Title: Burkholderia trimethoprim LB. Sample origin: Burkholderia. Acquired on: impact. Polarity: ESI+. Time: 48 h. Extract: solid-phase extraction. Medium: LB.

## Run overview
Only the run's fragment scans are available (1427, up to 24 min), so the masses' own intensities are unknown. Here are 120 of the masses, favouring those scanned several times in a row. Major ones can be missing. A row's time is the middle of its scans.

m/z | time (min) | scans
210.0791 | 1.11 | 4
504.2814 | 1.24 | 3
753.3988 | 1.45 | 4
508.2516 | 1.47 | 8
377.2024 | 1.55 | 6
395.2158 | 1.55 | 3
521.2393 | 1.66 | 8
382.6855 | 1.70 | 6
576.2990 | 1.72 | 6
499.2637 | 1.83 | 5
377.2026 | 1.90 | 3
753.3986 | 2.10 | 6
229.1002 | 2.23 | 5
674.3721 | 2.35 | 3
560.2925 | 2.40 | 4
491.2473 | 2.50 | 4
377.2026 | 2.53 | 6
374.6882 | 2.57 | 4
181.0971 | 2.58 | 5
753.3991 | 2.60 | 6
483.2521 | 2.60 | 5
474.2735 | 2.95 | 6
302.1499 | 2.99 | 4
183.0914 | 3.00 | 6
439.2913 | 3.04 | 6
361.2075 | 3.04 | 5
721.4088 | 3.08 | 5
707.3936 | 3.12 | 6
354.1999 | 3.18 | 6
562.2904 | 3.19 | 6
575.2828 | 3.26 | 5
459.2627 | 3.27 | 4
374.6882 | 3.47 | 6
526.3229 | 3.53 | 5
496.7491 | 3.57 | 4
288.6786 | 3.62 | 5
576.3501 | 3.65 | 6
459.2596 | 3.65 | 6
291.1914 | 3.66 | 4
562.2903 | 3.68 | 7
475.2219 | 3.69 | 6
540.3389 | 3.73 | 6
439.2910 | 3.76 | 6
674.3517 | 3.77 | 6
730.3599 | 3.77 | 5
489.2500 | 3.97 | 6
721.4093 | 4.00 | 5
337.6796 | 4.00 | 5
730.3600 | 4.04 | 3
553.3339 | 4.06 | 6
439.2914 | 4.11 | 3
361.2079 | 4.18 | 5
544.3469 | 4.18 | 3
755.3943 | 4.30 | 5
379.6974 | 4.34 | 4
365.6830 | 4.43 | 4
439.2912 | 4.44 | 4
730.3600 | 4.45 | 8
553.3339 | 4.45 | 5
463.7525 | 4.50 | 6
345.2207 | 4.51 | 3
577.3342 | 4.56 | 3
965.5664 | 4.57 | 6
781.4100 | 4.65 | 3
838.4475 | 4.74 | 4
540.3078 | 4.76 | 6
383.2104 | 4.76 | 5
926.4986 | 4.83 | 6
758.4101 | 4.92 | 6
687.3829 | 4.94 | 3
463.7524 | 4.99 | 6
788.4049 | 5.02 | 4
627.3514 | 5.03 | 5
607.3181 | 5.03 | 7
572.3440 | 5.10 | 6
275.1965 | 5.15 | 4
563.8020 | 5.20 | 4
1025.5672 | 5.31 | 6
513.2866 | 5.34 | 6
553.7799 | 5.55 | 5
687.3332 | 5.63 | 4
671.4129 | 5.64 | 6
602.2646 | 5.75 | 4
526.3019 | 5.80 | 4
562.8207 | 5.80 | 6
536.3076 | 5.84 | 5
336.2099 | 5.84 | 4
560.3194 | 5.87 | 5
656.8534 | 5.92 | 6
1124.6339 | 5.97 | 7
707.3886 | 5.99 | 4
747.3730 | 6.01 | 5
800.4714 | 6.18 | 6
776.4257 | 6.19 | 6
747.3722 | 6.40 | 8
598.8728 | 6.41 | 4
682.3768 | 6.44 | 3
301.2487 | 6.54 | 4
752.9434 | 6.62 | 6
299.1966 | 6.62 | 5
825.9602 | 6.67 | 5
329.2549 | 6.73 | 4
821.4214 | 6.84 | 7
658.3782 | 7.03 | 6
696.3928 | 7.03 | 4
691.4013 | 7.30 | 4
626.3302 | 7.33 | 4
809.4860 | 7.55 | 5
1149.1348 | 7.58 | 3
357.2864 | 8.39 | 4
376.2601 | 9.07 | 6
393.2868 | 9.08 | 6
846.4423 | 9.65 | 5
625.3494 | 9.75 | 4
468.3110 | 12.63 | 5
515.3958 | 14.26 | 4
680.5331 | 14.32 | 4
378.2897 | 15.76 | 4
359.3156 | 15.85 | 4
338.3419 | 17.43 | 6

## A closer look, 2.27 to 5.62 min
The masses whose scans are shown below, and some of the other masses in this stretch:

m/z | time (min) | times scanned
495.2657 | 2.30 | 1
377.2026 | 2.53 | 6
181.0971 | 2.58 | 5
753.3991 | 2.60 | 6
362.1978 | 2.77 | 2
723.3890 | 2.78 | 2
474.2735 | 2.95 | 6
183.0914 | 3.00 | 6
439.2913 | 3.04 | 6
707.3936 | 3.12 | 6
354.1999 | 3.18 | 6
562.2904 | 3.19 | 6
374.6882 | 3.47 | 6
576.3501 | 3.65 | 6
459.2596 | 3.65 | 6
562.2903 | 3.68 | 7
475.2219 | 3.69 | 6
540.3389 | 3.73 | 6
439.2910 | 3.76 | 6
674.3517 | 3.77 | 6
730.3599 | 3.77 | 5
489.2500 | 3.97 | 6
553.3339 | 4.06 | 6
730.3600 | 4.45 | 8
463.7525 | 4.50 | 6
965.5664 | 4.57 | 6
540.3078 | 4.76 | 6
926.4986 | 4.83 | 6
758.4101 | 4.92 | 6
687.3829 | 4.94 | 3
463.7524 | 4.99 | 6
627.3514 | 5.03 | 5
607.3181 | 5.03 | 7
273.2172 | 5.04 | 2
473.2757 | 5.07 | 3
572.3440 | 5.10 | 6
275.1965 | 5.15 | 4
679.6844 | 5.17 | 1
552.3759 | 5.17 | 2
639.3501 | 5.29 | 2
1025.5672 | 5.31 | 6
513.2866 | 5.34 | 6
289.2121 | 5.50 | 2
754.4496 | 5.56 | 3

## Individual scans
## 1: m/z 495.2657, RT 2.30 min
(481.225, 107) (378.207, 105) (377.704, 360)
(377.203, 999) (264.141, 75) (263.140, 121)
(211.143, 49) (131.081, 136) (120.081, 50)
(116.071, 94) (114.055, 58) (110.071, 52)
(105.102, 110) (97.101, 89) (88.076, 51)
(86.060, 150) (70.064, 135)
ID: Small ions: 131.081 C5H11N2O2+, 116.071 C5H10NO2+, 105.102 C4H13N2O+, 86.060 C4H8NO+, 70.064 C4H8N+. Formula: undetermined. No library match.

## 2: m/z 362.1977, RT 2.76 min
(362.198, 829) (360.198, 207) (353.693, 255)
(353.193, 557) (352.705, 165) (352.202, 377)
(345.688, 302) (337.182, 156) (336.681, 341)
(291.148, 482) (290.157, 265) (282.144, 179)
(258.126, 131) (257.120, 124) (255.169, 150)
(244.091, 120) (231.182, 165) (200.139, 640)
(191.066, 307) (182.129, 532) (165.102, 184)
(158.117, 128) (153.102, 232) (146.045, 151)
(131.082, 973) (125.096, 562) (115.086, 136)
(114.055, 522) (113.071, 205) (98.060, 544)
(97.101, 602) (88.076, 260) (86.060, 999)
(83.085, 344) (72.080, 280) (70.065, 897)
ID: Small ions: 131.082 C5H11N2O2+, 114.055 C5H8NO2+, 97.101 C7H13+, 86.060 C4H8NO+, 70.065 C4H8N+. Commonly read as 70.065 (proline immonium), though other structures fit. Formula: undetermined. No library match.

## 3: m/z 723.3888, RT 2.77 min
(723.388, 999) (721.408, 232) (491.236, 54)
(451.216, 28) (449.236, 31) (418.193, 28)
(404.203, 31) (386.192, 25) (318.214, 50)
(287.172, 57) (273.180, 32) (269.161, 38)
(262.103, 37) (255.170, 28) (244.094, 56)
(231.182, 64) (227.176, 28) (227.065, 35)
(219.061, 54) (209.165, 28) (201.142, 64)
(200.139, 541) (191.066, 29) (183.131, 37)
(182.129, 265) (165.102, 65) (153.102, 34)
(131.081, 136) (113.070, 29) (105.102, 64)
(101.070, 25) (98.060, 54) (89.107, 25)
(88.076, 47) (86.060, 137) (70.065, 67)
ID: Small ions: 131.081 C5H11N2O2+, 105.102 C4H13N2O+, 88.076 C4H10NO+, 86.060 C4H8NO+, 70.065 C4H8N+. Formula: undetermined. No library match.

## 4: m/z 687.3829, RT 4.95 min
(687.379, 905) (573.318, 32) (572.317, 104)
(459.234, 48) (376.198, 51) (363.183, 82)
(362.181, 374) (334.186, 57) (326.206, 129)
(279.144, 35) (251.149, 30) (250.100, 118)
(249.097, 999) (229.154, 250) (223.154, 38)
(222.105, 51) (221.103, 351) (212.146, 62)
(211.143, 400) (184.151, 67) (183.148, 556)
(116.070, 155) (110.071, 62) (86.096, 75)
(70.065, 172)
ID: Fragments: 229.154 C11H21N2O3+, 183.148 C10H19N2O+, 70.065 C4H8N+. Ion C33H51N8O8+, likely [M+H]+ of C33H50N8O8; structure open. (p = 0.93) Likely class: Polypeptides.

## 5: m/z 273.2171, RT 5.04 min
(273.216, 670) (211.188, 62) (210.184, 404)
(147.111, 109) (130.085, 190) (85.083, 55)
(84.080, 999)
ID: Fragment formulas: 210.184 C13H24NO+, 130.085 C6H12NO2+, 84.080 C5H10N+. Ion C14H29N2O3+, likely [M+H]+ of C14H28N2O3; structure open. (p = 1.00) Likely class: Carboxylic acids and derivatives.

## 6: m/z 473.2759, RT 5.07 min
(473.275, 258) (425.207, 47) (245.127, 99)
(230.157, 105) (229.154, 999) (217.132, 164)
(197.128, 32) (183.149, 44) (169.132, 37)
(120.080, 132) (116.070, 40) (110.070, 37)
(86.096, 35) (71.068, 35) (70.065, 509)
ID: Assigned product ions: 229.154 C11H21N2O3+, 217.132 C13H17N2O+, 120.080 C8H10N+, 70.065 C4H8N+. Ion C25H37N4O5+, likely [M+H]+ of C25H36N4O5; structure open. (p = 0.93). Likely class: Polypeptides.
Candidates for C25H36N4O5 [M+H]+, with the chance of each:
  CCC(C)C(NC(=O)C1CCCN1C(=O)C(Cc1ccccc1)NC(=O)C1CCCN1)C(=O)O (in silico), p=16%
  CC(C)CC(NC(=O)C1CCCN1C(=O)C(Cc1ccccc1)NC(=O)C1CCCN1)C(=O)O (in silico), p=5%
  none of these, p=79%

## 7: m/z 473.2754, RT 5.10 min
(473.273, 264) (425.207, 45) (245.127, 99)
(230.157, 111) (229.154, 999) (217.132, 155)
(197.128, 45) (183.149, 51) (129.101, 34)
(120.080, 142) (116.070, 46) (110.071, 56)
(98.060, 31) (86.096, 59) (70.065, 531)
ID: Peaks explained: 229.154 C11H21N2O3+, 70.065 C4H8N+. Ion C25H37N4O5+, likely [M+H]+ of C25H36N4O5; structure open. (p = 0.93).
Candidates for C25H36N4O5 [M+H]+, with the chance of each:
  CCC(C)C(NC(=O)C1CCCN1C(=O)C(Cc1ccccc1)NC(=O)C1CCCN1)C(=O)O (in silico), p=16%
  CC(C)CC(NC(=O)C1CCCN1C(=O)C(Cc1ccccc1)NC(=O)C1CCCN1)C(=O)O (in silico), p=5%
  none of these, p=79%

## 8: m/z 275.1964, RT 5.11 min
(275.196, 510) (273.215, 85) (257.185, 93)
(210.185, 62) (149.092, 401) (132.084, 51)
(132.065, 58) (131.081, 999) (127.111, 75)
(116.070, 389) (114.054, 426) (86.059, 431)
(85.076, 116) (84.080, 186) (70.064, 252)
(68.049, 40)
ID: Peaks explained: 131.081 C5H11N2O2+, 86.059 C4H8NO+. Ion C13H27N2O4+, likely [M+H]+ of C13H26N2O4; structure open. (p = 0.99). Likely class: Carboxylic acids and derivatives.
Candidates for C13H26N2O4 [M+H]+, with the chance of each:
  CCCCCCCC(=O)N(O)CCCC(N)C(=O)O (in silico), p=13%
  none of these, p=87%

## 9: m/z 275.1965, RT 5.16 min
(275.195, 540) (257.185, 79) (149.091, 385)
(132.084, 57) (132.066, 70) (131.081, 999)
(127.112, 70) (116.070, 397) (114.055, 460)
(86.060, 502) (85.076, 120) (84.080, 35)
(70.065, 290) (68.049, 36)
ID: Assigned product ions: 131.081 C5H11N2O2+, 116.070 C5H10NO2+, 114.055 C5H8NO2+, 86.060 C4H8NO+. The ion is C13H27N2O4+. (p = 1.00) Likely class: Carboxylic acids and derivatives.

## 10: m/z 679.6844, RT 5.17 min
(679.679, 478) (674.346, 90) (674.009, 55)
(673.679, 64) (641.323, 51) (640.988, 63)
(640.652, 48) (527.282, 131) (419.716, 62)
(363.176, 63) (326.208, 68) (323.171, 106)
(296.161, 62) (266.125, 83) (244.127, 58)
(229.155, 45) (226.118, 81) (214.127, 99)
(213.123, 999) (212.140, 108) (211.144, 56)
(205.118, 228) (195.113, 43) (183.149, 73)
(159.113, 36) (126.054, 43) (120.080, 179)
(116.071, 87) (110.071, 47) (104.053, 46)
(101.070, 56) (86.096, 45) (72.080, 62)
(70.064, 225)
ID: Small ions: 120.080 C8H10N+, 116.071 C5H10NO2+, 101.070 C4H9N2O+, 72.080 C4H10N+, 70.064 C4H8N+. Commonly read as 120.080 (phenylalanine immonium), 70.064 (proline immonium), though other structures fit. Formula: undetermined. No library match.

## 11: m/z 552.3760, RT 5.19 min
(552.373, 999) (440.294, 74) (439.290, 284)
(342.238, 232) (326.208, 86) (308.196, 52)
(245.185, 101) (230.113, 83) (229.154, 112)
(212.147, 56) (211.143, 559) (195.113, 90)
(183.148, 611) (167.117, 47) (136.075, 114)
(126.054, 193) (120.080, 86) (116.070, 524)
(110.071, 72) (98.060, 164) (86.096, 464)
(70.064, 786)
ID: Assigned ions: 183.148 C10H19N2O+, 70.064 C4H8N+. Ion C28H50N5O6+, likely [M+H]+ of C28H49N5O6; structure open. (p = 0.97).
Candidates for C28H49N5O6 [M+H]+, with the chance of each:
  CC(C)CC(N)C(=O)N1CCCC1C(=O)N1CCCC1C(=O)NC(CC(C)C)C(=O)NC(CC(C)C)C(=O)O, p=13%
  CCC(C)C(N)C(=O)N1CCCC1C(=O)NC(C(=O)N1CCCC1C(=O)NC(C(=O)O)C(C)CC)C(C)CC (in silico), p=9%
  none of these, p=78%

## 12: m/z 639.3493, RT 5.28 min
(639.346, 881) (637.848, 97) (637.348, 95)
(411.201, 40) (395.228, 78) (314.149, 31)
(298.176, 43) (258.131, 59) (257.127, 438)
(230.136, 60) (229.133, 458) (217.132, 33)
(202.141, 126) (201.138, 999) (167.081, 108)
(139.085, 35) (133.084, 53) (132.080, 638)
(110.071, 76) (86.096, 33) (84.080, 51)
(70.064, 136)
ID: Assigned ions: 201.138 C13H17N2+, 132.080 C9H10N+. Ion C33H47N6O7+, likely [M+H]+ of C33H46N6O7; structure open. (p = 0.94)

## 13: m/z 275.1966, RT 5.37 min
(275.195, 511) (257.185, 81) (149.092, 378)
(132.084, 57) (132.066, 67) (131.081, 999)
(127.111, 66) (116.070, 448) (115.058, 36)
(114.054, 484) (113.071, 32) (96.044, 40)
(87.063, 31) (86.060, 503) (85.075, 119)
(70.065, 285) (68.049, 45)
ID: Assigned ions: 131.081 C5H11N2O2+, 114.054 C5H8NO2+, 86.060 C4H8NO+. Ion C13H27N2O4+, likely [M+H]+ of C13H26N2O4; structure open. (p = 1.00). Likely class: Carboxylic acids and derivatives.
Candidates for C13H26N2O4 [M+H]+, with the chance of each:
  CCCCCCCC(=O)N(O)CCCC(N)C(=O)O (in silico), p=13%
  none of these, p=87%

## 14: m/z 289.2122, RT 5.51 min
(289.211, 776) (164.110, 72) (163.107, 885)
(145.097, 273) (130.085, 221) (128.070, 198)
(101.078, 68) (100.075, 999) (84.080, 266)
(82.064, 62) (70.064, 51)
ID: Assigned ions: 163.107 C6H15N2O3+, 100.075 C5H10NO+. Ion C14H29N2O4+, likely [M+H]+ of C14H28N2O4; structure open. (p = 0.99) Likely class: Carboxylic acids and derivatives.

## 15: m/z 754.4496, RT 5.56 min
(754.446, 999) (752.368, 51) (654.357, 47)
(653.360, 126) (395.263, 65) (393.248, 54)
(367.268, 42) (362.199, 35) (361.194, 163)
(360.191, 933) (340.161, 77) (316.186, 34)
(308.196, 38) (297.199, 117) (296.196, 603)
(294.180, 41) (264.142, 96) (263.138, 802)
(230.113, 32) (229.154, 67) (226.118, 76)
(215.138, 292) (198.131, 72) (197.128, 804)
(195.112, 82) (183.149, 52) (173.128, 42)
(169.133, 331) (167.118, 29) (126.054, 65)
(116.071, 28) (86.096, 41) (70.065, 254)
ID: Fragments: 360.191 C19H26N3O4+, 263.138 C14H19N2O3+, 197.128 C10H17N2O2+. Ion C39H60N7O8+, likely [M+H]+ of C39H59N7O8; structure open. (p = 0.91).
Candidates for C39H59N7O8 [M+H]+, with the chance of each:
  CC(C)C(N)C(=O)N1CCCC1C(=O)NC(C(=O)NC(C(=O)N1CCCC1C(=O)N1CCCC1C(=O)NC(Cc1ccccc1)C(=O)O)C(C)C)C(C)C (in silico), p=12%
  none of these, p=88%

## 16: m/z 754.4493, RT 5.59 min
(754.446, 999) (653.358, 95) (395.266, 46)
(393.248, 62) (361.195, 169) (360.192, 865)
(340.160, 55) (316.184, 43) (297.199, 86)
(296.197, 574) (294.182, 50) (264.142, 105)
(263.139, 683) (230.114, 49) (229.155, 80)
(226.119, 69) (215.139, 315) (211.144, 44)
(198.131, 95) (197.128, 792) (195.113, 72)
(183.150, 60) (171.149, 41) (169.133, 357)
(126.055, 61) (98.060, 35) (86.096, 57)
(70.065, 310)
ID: Fragment formulas: 296.197 C15H26N3O3+, 263.139 C14H19N2O3+, 197.128 C10H17N2O2+, 169.133 C9H17N2O+. Ion C39H60N7O8+, likely [M+H]+ of C39H59N7O8; structure open. (p = 0.91).
Candidates for C39H59N7O8 [M+H]+, with the chance of each:
  CC(C)C(N)C(=O)N1CCCC1C(=O)NC(C(=O)NC(C(=O)N1CCCC1C(=O)N1CCCC1C(=O)NC(Cc1ccccc1)C(=O)O)C(C)C)C(C)C (in silico), p=12%
  none of these, p=88%

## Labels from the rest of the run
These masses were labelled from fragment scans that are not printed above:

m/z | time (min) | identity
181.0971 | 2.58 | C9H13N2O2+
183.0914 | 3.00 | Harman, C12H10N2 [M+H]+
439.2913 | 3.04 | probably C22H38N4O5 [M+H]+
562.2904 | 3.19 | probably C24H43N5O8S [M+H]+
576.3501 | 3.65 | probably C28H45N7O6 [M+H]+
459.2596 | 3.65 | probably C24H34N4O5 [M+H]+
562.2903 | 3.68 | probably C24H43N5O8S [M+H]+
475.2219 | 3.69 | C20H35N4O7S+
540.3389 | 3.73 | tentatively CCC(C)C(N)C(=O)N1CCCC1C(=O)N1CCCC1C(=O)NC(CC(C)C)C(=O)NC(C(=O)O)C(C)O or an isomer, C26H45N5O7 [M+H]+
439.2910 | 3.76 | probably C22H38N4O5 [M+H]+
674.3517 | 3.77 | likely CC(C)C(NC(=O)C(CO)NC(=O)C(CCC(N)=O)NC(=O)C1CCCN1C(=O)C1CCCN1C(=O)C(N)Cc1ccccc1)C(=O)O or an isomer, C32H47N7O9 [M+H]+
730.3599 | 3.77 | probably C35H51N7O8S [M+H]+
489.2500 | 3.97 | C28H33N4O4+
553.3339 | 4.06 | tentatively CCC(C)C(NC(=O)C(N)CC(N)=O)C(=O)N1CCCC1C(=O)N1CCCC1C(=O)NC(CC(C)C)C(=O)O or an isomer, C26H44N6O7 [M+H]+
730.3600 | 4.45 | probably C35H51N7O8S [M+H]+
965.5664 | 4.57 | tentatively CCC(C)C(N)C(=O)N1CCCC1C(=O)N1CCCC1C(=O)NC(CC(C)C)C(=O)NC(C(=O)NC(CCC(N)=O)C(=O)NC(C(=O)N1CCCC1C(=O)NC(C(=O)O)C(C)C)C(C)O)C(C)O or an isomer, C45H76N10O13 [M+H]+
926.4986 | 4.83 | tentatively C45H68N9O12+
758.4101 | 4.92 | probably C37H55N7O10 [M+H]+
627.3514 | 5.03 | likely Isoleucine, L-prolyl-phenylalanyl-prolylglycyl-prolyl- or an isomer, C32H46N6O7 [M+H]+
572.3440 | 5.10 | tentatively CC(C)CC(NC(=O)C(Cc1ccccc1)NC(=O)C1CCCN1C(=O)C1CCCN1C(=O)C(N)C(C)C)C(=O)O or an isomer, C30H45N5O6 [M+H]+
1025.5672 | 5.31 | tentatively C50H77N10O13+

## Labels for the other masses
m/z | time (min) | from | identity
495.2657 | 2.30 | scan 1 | not assigned
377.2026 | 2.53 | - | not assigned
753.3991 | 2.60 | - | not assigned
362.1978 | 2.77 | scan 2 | not assigned
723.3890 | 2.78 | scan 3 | not assigned
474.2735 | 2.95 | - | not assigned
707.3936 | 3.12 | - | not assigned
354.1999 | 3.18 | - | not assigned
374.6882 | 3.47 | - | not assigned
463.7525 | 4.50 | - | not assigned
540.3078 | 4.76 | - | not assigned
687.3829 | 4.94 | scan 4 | probably C33H50N8O8 [M+H]+
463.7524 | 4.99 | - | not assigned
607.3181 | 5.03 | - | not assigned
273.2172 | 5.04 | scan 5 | probably C14H28N2O3 [M+H]+
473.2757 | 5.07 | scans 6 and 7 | probably C25H36N4O5 [M+H]+
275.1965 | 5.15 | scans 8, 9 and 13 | probably C13H26N2O4 [M+H]+
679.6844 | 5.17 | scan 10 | not assigned
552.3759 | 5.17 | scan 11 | probably C28H49N5O6 [M+H]+
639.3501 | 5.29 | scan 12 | probably C33H46N6O7 [M+H]+
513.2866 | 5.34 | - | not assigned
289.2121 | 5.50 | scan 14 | probably C14H28N2O4 [M+H]+
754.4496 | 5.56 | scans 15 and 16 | probably C39H59N7O8 [M+H]+